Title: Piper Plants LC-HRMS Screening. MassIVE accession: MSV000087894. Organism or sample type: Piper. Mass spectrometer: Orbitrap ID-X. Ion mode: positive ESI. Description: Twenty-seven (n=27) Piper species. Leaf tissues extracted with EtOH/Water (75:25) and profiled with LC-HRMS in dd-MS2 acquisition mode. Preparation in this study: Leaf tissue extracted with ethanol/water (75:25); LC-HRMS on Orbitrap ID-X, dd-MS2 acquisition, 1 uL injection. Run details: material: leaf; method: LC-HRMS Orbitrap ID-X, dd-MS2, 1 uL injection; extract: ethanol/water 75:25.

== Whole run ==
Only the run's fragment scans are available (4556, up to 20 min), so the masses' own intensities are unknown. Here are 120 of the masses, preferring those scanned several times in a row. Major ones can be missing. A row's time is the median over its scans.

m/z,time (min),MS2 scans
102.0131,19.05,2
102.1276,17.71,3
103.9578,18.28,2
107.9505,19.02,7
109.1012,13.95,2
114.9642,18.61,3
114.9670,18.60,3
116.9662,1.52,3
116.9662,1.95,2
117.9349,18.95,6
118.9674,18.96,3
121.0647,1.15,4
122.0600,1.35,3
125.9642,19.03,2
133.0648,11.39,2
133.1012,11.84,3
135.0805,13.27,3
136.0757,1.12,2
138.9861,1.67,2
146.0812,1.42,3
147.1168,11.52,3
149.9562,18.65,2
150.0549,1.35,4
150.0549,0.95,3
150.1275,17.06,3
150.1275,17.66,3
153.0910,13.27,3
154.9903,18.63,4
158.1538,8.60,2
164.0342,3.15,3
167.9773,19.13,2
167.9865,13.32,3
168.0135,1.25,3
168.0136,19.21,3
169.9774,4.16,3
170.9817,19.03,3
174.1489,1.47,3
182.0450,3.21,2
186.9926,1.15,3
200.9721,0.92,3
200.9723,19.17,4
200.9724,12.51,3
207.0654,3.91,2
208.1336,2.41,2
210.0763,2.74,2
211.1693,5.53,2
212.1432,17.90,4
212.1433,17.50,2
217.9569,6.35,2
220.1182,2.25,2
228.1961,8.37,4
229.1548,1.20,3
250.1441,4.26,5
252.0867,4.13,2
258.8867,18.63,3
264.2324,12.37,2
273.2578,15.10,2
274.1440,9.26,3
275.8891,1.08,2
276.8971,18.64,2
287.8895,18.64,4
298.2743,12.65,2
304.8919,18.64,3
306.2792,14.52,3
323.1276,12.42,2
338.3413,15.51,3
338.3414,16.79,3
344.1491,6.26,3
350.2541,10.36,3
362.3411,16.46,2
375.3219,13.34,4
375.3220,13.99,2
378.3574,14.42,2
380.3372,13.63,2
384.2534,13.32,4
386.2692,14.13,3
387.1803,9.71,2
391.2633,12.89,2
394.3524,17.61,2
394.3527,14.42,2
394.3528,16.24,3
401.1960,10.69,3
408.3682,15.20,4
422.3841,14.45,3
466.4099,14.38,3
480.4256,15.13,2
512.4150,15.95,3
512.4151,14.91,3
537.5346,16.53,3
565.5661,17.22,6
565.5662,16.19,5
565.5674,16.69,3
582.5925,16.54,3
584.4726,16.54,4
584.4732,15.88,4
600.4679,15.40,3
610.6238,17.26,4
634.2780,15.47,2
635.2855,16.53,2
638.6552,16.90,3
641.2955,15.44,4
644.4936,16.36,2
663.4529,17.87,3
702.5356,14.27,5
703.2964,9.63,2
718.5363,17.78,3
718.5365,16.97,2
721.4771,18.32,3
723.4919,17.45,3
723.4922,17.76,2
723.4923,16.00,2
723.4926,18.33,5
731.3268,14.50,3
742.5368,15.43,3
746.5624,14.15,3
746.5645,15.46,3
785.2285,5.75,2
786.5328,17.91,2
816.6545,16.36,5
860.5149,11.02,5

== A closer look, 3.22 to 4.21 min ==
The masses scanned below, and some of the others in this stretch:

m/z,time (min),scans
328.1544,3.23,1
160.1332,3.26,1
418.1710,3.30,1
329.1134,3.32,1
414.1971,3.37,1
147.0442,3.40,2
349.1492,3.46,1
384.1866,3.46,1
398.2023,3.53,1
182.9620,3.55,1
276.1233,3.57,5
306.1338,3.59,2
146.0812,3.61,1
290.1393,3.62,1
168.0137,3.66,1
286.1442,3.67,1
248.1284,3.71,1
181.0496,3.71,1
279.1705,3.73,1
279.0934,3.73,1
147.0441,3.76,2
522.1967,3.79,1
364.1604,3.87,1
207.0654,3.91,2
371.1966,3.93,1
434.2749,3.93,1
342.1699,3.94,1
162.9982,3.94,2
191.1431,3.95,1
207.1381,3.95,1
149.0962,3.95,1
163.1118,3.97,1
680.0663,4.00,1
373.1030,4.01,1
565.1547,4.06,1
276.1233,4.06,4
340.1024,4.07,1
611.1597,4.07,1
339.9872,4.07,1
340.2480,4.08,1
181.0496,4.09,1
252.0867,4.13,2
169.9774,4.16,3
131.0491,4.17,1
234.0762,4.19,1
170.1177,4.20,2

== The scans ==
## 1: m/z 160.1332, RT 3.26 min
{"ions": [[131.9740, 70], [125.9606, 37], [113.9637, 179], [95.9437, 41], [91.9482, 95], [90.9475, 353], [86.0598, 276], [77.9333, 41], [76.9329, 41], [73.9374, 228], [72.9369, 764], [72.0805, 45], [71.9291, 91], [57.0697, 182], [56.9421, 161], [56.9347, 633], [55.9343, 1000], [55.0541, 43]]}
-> Tentative composition C8H18NO2+. Much of the strong signal is not assigned to this ion.

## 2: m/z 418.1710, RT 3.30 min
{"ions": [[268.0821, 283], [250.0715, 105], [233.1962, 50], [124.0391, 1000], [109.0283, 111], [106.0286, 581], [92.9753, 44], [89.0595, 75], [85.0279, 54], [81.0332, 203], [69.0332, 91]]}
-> Likely formula C18H27NO10 ([M+H]+, ion C18H28NO10+). Confidence 0.86.
Possible structures for C18H27NO10 [M+H]+ (probability):
  O=C(OCC1OC(OCCOCCOCCO)C(O)C(O)C1O)c1cccnc1 (in silico) (18%)
  something else (82%)
Peak assignments:
  m/z 124.0391 C6H6NO2+
  m/z 109.0283 C6H5O2+
  m/z 106.0286 C6H4NO+
  m/z 89.0595 C4H9O2+
  m/z 85.0279 C4H5O2+
  m/z 81.0332 C5H5O+
  m/z 69.0332 C4H5O+

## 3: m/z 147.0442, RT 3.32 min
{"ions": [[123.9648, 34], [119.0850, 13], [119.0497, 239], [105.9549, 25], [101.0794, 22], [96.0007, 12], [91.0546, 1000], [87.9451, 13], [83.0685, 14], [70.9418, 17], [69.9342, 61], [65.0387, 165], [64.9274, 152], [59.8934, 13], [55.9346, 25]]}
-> The ion is C9H7O2+. A better scan would help confirm this. Confidence 0.98.
Peak assignments:
  m/z 119.0497 C8H7O+
  m/z 91.0546 C7H7+
  m/z 65.0387 C5H5+

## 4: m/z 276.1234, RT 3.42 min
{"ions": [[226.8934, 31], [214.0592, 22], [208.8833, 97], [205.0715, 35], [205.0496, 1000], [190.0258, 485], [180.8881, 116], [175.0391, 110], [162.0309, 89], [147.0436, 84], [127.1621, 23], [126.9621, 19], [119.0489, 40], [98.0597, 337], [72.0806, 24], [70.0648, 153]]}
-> Likely formula C15H17NO4 ([M+H]+, ion C15H18NO4+). Confidence 0.99.
Possible structures for C15H17NO4 [M+H]+ (probability):
  COc1cc2c(cc1C=CC(=O)N1CCCC1)OCO2 (49%)
  COc1cc(C=CC(=O)N2CCCC2)cc2c1OCO2 (5%)
  something else (46%)
Peak assignments:
  m/z 205.0496 C11H9O4+
  m/z 190.0258 C10H6O4+•
  m/z 175.0391 C10H7O3+
  m/z 147.0436 C9H7O2+
  m/z 119.0489 C8H7O+
  m/z 98.0597 C5H8NO+
  m/z 70.0648 C4H8N+

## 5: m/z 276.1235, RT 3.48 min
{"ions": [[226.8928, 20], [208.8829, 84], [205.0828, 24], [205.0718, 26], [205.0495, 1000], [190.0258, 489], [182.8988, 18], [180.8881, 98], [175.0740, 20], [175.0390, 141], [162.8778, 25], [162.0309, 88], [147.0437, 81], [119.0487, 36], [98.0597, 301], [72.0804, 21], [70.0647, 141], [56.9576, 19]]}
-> Likely formula C15H17NO4 ([M+H]+, ion C15H18NO4+). Confidence 0.99.
Possible structures for C15H17NO4 [M+H]+ (probability):
  COc1cc2c(cc1C=CC(=O)N1CCCC1)OCO2 (49%)
  COc1cc(C=CC(=O)N2CCCC2)cc2c1OCO2 (5%)
  something else (46%)
Peak assignments:
  m/z 205.0495 C11H9O4+
  m/z 190.0258 C10H6O4+•
  m/z 175.0390 C10H7O3+
  m/z 147.0437 C9H7O2+
  m/z 98.0597 C5H8NO+
  m/z 70.0647 C4H8N+

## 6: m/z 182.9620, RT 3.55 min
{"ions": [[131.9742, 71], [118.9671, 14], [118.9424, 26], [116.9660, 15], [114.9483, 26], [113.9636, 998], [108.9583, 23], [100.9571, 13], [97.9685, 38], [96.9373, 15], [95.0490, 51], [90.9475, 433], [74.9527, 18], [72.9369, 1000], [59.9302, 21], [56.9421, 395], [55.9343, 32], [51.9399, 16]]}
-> Reads as inorganic or metal-containing ion. Confidence 0.80.

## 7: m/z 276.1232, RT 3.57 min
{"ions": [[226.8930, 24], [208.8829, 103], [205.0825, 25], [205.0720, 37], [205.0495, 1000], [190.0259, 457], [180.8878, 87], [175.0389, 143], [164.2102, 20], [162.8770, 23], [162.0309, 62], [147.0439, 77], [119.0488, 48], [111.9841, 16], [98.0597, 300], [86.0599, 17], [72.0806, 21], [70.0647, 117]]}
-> Likely formula C15H17NO4 ([M+H]+, ion C15H18NO4+). Confidence 0.99.
Possible structures for C15H17NO4 [M+H]+ (probability):
  COc1cc2c(cc1C=CC(=O)N1CCCC1)OCO2 (49%)
  COc1cc(C=CC(=O)N2CCCC2)cc2c1OCO2 (5%)
  something else (46%)
Peak assignments:
  m/z 205.0495 C11H9O4+
  m/z 190.0259 C10H6O4+•
  m/z 175.0389 C10H7O3+
  m/z 147.0439 C9H7O2+
  m/z 119.0488 C8H7O+
  m/z 98.0597 C5H8NO+
  m/z 70.0647 C4H8N+

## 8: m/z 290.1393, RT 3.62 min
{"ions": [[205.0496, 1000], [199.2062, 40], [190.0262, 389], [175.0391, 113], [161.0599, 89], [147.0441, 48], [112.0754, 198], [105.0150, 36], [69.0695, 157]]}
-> [M+H]+ of C16H19NO4; a weak lead is COc1cc2c(cc1C=CC(=O)N1CCCCC1)OCO2 or something close to it. Confidence 0.52.
Possible structures for C16H19NO4 [M+H]+ (probability):
  COc1cc2c(cc1C=CC(=O)N1CCCCC1)OCO2 (40%)
  COc1cc(C=CC(=O)N2CCCCC2)cc2c1OCO2 (4%)
  something else (56%)
Peak assignments:
  m/z 205.0496 C11H9O4+
  m/z 190.0262 C10H6O4+•
  m/z 175.0391 C10H7O3+
  m/z 161.0599 C10H9O2+
  m/z 147.0441 C9H7O2+
  m/z 112.0754 C6H10NO+
  m/z 69.0695 C5H9+

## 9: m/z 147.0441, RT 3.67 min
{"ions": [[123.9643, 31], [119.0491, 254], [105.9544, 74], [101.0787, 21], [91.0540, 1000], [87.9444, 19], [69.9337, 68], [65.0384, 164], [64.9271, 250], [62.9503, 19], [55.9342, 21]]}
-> The ion is C9H7O2+. Confidence 1.00.
Peak assignments:
  m/z 119.0491 C8H7O+
  m/z 91.0540 C7H7+
  m/z 65.0384 C5H5+

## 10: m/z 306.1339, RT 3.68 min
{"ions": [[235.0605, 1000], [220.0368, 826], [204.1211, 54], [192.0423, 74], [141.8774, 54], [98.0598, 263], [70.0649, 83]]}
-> The ion is C16H20NO5+. Confidence 1.00.
Peak assignments:
  m/z 235.0605 C12H11O5+
  m/z 220.0368 C11H8O5+•
  m/z 98.0598 C5H8NO+
  m/z 70.0649 C4H8N+

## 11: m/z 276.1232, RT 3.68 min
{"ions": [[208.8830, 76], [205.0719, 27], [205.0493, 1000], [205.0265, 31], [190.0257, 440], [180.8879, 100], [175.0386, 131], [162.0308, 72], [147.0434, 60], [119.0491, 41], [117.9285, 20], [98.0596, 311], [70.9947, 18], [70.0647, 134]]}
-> Likely formula C15H17NO4 ([M+H]+, ion C15H18NO4+). Confidence 0.99.
Possible structures for C15H17NO4 [M+H]+ (probability):
  COc1cc2c(cc1C=CC(=O)N1CCCC1)OCO2 (49%)
  COc1cc(C=CC(=O)N2CCCC2)cc2c1OCO2 (5%)
  something else (46%)
Peak assignments:
  m/z 205.0493 C11H9O4+
  m/z 190.0257 C10H6O4+•
  m/z 175.0386 C10H7O3+
  m/z 147.0434 C9H7O2+
  m/z 119.0491 C8H7O+
  m/z 98.0596 C5H8NO+
  m/z 70.0647 C4H8N+

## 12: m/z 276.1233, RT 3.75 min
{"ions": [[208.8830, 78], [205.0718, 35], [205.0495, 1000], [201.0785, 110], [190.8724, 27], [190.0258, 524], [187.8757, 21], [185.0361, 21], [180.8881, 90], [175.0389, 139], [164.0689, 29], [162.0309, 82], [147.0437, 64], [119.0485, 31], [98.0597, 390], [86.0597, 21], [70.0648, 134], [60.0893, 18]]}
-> Likely formula C15H17NO4 ([M+H]+, ion C15H18NO4+). Confidence 0.98.
Possible structures for C15H17NO4 [M+H]+ (probability):
  COc1cc2c(cc1C=CC(=O)N1CCCC1)OCO2 (49%)
  COc1cc(C=CC(=O)N2CCCC2)cc2c1OCO2 (5%)
  something else (46%)
Peak assignments:
  m/z 205.0495 C11H9O4+
  m/z 201.0785 C12H11NO2+•
  m/z 190.0258 C10H6O4+•
  m/z 175.0389 C10H7O3+
  m/z 147.0437 C9H7O2+
  m/z 98.0597 C5H8NO+
  m/z 70.0648 C4H8N+

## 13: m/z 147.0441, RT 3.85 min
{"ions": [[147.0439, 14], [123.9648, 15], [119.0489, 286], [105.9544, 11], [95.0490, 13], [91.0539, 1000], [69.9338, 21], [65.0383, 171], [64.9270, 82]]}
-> The ion is C9H7O2+. May be an in-source fragment. Confidence 1.00.
Peak assignments:
  m/z 147.0439 C9H7O2+ (precursor)
  m/z 119.0489 C8H7O+
  m/z 91.0539 C7H7+
  m/z 65.0383 C5H5+

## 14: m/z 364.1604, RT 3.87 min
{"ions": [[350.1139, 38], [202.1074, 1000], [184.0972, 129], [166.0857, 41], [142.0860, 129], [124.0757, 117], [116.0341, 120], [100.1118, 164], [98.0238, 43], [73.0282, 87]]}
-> The ion is C15H26NO9+. Confidence 0.97.
Peak assignments:
  m/z 202.1074 C9H16NO4+
  m/z 184.0972 C9H14NO3+
  m/z 166.0857 C9H12NO2+
  m/z 142.0860 C7H12NO2+
  m/z 124.0757 C7H10NO+
  m/z 116.0341 C4H6NO3+
  m/z 100.1118 C6H14N+
  m/z 98.0238 C4H4NO2+
  m/z 73.0282 C3H5O2+

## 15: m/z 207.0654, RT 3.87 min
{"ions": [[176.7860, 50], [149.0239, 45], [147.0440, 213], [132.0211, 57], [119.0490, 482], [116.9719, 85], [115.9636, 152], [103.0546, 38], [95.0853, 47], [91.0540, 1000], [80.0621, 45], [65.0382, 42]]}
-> The ion is C11H11O4+. Confidence 1.00.
Peak assignments:
  m/z 149.0239 C8H5O3+
  m/z 147.0440 C9H7O2+
  m/z 119.0490 C8H7O+
  m/z 91.0540 C7H7+
  m/z 65.0382 C5H5+

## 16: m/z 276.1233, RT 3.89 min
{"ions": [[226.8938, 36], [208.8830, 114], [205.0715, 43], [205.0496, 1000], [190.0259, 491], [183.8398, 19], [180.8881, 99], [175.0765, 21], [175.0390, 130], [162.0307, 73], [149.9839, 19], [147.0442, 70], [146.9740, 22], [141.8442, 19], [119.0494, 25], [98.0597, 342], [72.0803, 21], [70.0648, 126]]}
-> Likely formula C15H17NO4 ([M+H]+, ion C15H18NO4+). Confidence 0.98.
Possible structures for C15H17NO4 [M+H]+ (probability):
  COc1cc2c(cc1C=CC(=O)N1CCCC1)OCO2 (49%)
  COc1cc(C=CC(=O)N2CCCC2)cc2c1OCO2 (5%)
  something else (46%)
Peak assignments:
  m/z 205.0496 C11H9O4+
  m/z 190.0259 C10H6O4+•
  m/z 175.0390 C10H7O3+
  m/z 147.0442 C9H7O2+
  m/z 98.0597 C5H8NO+
  m/z 70.0648 C4H8N+

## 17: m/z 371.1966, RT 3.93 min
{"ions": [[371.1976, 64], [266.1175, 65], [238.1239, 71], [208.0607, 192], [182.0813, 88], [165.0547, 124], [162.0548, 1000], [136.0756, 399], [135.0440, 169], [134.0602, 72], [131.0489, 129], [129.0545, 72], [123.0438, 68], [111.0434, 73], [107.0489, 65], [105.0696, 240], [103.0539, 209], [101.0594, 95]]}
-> The ion is C21H27N2O4+. Confidence 0.99.
Peak assignments:
  m/z 371.1976 C21H27N2O4+ (precursor)
  m/z 266.1175 C17H16NO2+
  m/z 208.0607 C10H10NO4+
  m/z 182.0813 C9H12NO3+
  m/z 165.0547 C9H9O3+
  m/z 162.0548 C9H8NO2+
  m/z 136.0756 C8H10NO+
  m/z 135.0440 C8H7O2+
  m/z 134.0602 C8H8NO+
  m/z 131.0489 C9H7O+
  m/z 129.0545 C6H9O3+
  m/z 123.0438 C7H7O2+
  m/z 111.0434 C6H7O2+
  m/z 107.0489 C7H7O+
  m/z 105.0696 C8H9+
  m/z 103.0539 C8H7+
  m/z 101.0594 C5H9O2+

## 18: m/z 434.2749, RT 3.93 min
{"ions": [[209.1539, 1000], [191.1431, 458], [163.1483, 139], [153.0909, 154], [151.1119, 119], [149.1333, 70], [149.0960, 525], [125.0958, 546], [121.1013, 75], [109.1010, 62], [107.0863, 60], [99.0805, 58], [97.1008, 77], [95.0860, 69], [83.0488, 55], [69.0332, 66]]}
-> Likely formula C21H36O8 ([M+NH4]+, ion C21H40NO8+). Confidence 0.95.
Peak assignments:
  m/z 209.1539 C13H21O2+
  m/z 191.1431 C13H19O+
  m/z 163.1483 C12H19+
  m/z 153.0909 C9H13O2+
  m/z 151.1119 C10H15O+
  m/z 149.0960 C10H13O+
  m/z 125.0958 C8H13O+
  m/z 121.1013 C9H13+
  m/z 109.1010 C8H13+
  m/z 107.0863 C8H11+
  m/z 99.0805 C6H11O+
  m/z 97.1008 C7H13+
  m/z 95.0860 C7H11+
  m/z 83.0488 C5H7O+
  m/z 69.0332 C4H5O+

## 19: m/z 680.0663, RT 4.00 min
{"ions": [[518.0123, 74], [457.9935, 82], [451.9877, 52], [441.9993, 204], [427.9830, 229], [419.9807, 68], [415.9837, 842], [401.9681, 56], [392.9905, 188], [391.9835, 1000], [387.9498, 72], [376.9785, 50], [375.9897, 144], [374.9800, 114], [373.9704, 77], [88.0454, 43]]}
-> Reads as inorganic or metal-containing ion. Confidence 0.80.

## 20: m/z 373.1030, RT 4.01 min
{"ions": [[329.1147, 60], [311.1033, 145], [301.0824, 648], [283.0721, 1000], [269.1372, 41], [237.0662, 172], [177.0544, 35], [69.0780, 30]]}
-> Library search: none. Candidate ion formulas, none certain: C13H22N2NaO7S+, score 0.09.

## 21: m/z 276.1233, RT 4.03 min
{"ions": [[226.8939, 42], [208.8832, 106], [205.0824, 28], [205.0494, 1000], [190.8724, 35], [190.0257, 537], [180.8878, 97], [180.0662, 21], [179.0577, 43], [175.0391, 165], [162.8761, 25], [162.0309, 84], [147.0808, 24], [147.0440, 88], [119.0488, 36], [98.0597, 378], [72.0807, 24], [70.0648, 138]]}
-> Likely formula C15H17NO4 ([M+H]+, ion C15H18NO4+). Confidence 0.99.
Possible structures for C15H17NO4 [M+H]+ (probability):
  COc1cc2c(cc1C=CC(=O)N1CCCC1)OCO2 (49%)
  COc1cc(C=CC(=O)N2CCCC2)cc2c1OCO2 (5%)
  something else (46%)
Peak assignments:
  m/z 205.0494 C11H9O4+
  m/z 190.0257 C10H6O4+•
  m/z 175.0391 C10H7O3+
  m/z 147.0440 C9H7O2+
  m/z 98.0597 C5H8NO+
  m/z 70.0648 C4H8N+

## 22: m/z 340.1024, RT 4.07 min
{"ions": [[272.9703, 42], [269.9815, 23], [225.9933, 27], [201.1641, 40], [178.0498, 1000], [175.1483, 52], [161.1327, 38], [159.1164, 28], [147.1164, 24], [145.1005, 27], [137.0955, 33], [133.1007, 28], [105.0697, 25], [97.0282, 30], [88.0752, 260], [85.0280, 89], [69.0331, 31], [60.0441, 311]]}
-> Likely formula C15H17NO8 ([M+H]+, ion C15H18NO8+). Confidence 0.91.
Peak assignments:
  m/z 178.0498 C9H8NO3+
  m/z 88.0752 C4H10NO+
  m/z 85.0280 C4H5O2+
  m/z 60.0441 C2H6NO+

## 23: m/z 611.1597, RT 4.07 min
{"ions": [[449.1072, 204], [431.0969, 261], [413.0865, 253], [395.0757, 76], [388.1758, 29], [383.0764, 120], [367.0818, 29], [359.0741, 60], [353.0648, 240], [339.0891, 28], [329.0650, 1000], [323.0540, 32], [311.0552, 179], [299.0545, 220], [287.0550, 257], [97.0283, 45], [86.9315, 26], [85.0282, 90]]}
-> The ion is C27H31O16+. Confidence 1.00.
Peak assignments:
  m/z 449.1072 C21H21O11+
  m/z 431.0969 C21H19O10+
  m/z 413.0865 C21H17O9+
  m/z 383.0764 C20H15O8+
  m/z 359.0741 C18H15O8+
  m/z 353.0648 C19H13O7+
  m/z 329.0650 C17H13O7+
  m/z 311.0552 C17H11O6+
  m/z 299.0545 C16H11O6+
  m/z 287.0550 C15H11O6+
  m/z 97.0283 C5H5O2+
  m/z 85.0282 C4H5O2+

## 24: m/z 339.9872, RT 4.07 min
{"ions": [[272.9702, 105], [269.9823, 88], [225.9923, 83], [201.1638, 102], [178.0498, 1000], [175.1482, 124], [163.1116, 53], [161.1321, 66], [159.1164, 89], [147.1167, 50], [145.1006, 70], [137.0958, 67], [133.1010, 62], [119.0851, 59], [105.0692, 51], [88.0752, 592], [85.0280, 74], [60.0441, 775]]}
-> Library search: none. No confident formula. By mass alone: 137.0958 C9H13O+, 133.1010 C10H13+, 119.0851 C9H11+, 105.0692 C8H9+, 88.0752 C4H10NO+, 85.0280 C4H5O2+, 60.0441 C2H6NO+.

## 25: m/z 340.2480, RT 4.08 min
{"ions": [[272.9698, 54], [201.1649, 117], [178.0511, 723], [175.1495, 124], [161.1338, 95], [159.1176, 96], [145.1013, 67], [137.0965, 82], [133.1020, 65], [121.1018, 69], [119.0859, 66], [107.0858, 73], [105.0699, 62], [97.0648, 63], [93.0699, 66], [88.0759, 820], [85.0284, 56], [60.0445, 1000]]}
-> The ion is C19H34NO4+. Confidence 0.94.
Peak assignments:
  m/z 145.1013 C11H13+
  m/z 137.0965 C9H13O+
  m/z 121.1018 C9H13+
  m/z 119.0859 C9H11+
  m/z 107.0858 C8H11+
  m/z 105.0699 C8H9+
  m/z 97.0648 C6H9O+
  m/z 93.0699 C7H9+
  m/z 88.0759 C4H10NO+
  m/z 85.0284 C4H5O2+
  m/z 60.0445 C2H6NO+

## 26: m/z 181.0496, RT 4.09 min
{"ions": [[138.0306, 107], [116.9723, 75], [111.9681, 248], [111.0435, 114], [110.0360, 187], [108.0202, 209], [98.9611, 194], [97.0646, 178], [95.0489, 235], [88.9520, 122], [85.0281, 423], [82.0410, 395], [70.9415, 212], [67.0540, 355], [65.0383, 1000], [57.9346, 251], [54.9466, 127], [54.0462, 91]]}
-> Tentatively Syringic acid, COc1cc(C(=O)O)cc(OC)c1O (C9H10O5, [M+H-H2O]+). Confidence 0.68. Class: Benzene and substituted derivatives.
Possible structures for C9H10O5 [M+H-H2O]+ (probability):
  Syringic acid, COc1cc(C(=O)O)cc(OC)c1O (68%)
  3-Hydroxy-4,5-dimethoxybenzoic acid, COc1cc(C(=O)O)cc(O)c1OC (5%)
  something else (27%)
Peak assignments:
  m/z 138.0306 C7H6O3+•
  m/z 111.0435 C6H7O2+
  m/z 110.0360 C6H6O2+•
  m/z 108.0202 C6H4O2+•
  m/z 97.0646 C6H9O+
  m/z 95.0489 C6H7O+
  m/z 85.0281 C4H5O2+
  m/z 67.0540 C5H7+
  m/z 65.0383 C5H5+

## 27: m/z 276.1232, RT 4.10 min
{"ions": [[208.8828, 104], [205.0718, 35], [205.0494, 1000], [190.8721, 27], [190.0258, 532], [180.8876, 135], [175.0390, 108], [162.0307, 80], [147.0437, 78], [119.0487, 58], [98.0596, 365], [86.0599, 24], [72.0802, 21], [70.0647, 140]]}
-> Likely formula C15H17NO4 ([M+H]+, ion C15H18NO4+). Confidence 0.99.
Possible structures for C15H17NO4 [M+H]+ (probability):
  COc1cc2c(cc1C=CC(=O)N1CCCC1)OCO2 (49%)
  COc1cc(C=CC(=O)N2CCCC2)cc2c1OCO2 (5%)
  something else (46%)
Peak assignments:
  m/z 205.0494 C11H9O4+
  m/z 190.0258 C10H6O4+•
  m/z 175.0390 C10H7O3+
  m/z 147.0437 C9H7O2+
  m/z 119.0487 C8H7O+
  m/z 98.0596 C5H8NO+
  m/z 70.0647 C4H8N+

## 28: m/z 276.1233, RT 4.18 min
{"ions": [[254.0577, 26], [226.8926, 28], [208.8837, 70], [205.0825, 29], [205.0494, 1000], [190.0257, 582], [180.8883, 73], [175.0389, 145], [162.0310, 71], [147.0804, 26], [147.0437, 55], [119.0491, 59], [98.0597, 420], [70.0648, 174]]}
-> Likely formula C15H17NO4 ([M+H]+, ion C15H18NO4+). Confidence 0.99.
Possible structures for C15H17NO4 [M+H]+ (probability):
  COc1cc2c(cc1C=CC(=O)N1CCCC1)OCO2 (49%)
  COc1cc(C=CC(=O)N2CCCC2)cc2c1OCO2 (5%)
  something else (46%)
Peak assignments:
  m/z 205.0494 C11H9O4+
  m/z 190.0257 C10H6O4+•
  m/z 175.0389 C10H7O3+
  m/z 147.0437 C9H7O2+
  m/z 119.0491 C8H7O+
  m/z 98.0597 C5H8NO+
  m/z 70.0648 C4H8N+

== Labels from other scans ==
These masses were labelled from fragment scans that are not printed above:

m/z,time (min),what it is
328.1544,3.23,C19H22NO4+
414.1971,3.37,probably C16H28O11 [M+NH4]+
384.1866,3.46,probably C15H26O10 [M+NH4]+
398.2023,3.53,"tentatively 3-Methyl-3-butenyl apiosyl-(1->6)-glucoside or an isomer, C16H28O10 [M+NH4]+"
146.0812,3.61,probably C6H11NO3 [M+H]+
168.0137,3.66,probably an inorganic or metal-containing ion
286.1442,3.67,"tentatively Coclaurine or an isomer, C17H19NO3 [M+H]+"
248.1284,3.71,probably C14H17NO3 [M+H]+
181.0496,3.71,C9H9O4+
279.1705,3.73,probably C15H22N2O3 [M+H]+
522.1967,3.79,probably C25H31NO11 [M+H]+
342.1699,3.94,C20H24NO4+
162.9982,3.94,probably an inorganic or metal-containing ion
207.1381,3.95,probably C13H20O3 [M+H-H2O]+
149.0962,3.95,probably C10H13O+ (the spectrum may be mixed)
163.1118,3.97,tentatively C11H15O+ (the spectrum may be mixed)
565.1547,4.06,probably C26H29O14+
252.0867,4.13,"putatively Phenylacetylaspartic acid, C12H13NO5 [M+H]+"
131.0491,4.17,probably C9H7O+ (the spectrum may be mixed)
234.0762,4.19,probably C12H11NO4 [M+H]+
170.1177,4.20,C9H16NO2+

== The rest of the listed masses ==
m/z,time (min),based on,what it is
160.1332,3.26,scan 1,tentatively C8H18NO2+ (the spectrum may be mixed)
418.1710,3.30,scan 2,probably C18H27NO10 [M+H]+
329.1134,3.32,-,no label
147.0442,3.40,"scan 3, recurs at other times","probably C9H7O2+ (perhaps background, or a peak's tail)"
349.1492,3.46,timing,probably [M+H-H2O]+ of the molecule that gives 384.1866 (C15H26O10)
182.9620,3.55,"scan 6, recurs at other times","probably an inorganic or metal-containing ion (perhaps background, or a peak's tail)"
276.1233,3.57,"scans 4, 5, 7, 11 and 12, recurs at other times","probably C15H17NO4 [M+H]+ (perhaps background, or a peak's tail)"
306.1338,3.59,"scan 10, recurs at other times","C16H20NO5+ (perhaps background, or a peak's tail)"
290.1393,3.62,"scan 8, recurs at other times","tentatively COc1cc2c(cc1C=CC(=O)N1CCCCC1)OCO2 or an isomer, C16H19NO4 [M+H]+ (perhaps background, or a peak's tail)"
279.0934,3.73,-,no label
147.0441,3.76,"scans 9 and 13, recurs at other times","C9H7O2+ (perhaps background, or a peak's tail)"
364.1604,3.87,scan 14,C15H26NO9+
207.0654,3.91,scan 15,C11H11O4+
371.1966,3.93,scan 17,C21H27N2O4+
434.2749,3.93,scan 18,probably C21H36O8 [M+NH4]+
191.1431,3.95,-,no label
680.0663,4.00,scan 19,probably an inorganic or metal-containing ion
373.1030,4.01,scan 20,no label
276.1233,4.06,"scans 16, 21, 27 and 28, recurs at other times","probably C15H17NO4 [M+H]+ (perhaps background, or a peak's tail)"
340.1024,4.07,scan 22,probably C15H17NO8 [M+H]+
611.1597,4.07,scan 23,C27H31O16+
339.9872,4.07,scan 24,no label
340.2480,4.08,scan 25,C19H34NO4+
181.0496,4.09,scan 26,"tentatively Syringic acid, C9H10O5 [M+H-H2O]+"
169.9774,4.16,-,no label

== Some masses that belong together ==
- At 3.46 min, 2 masses probably come from one molecule, C15H26O10: 384.1866 [M+NH4]+ and 349.1492 [M+H-H2O]+.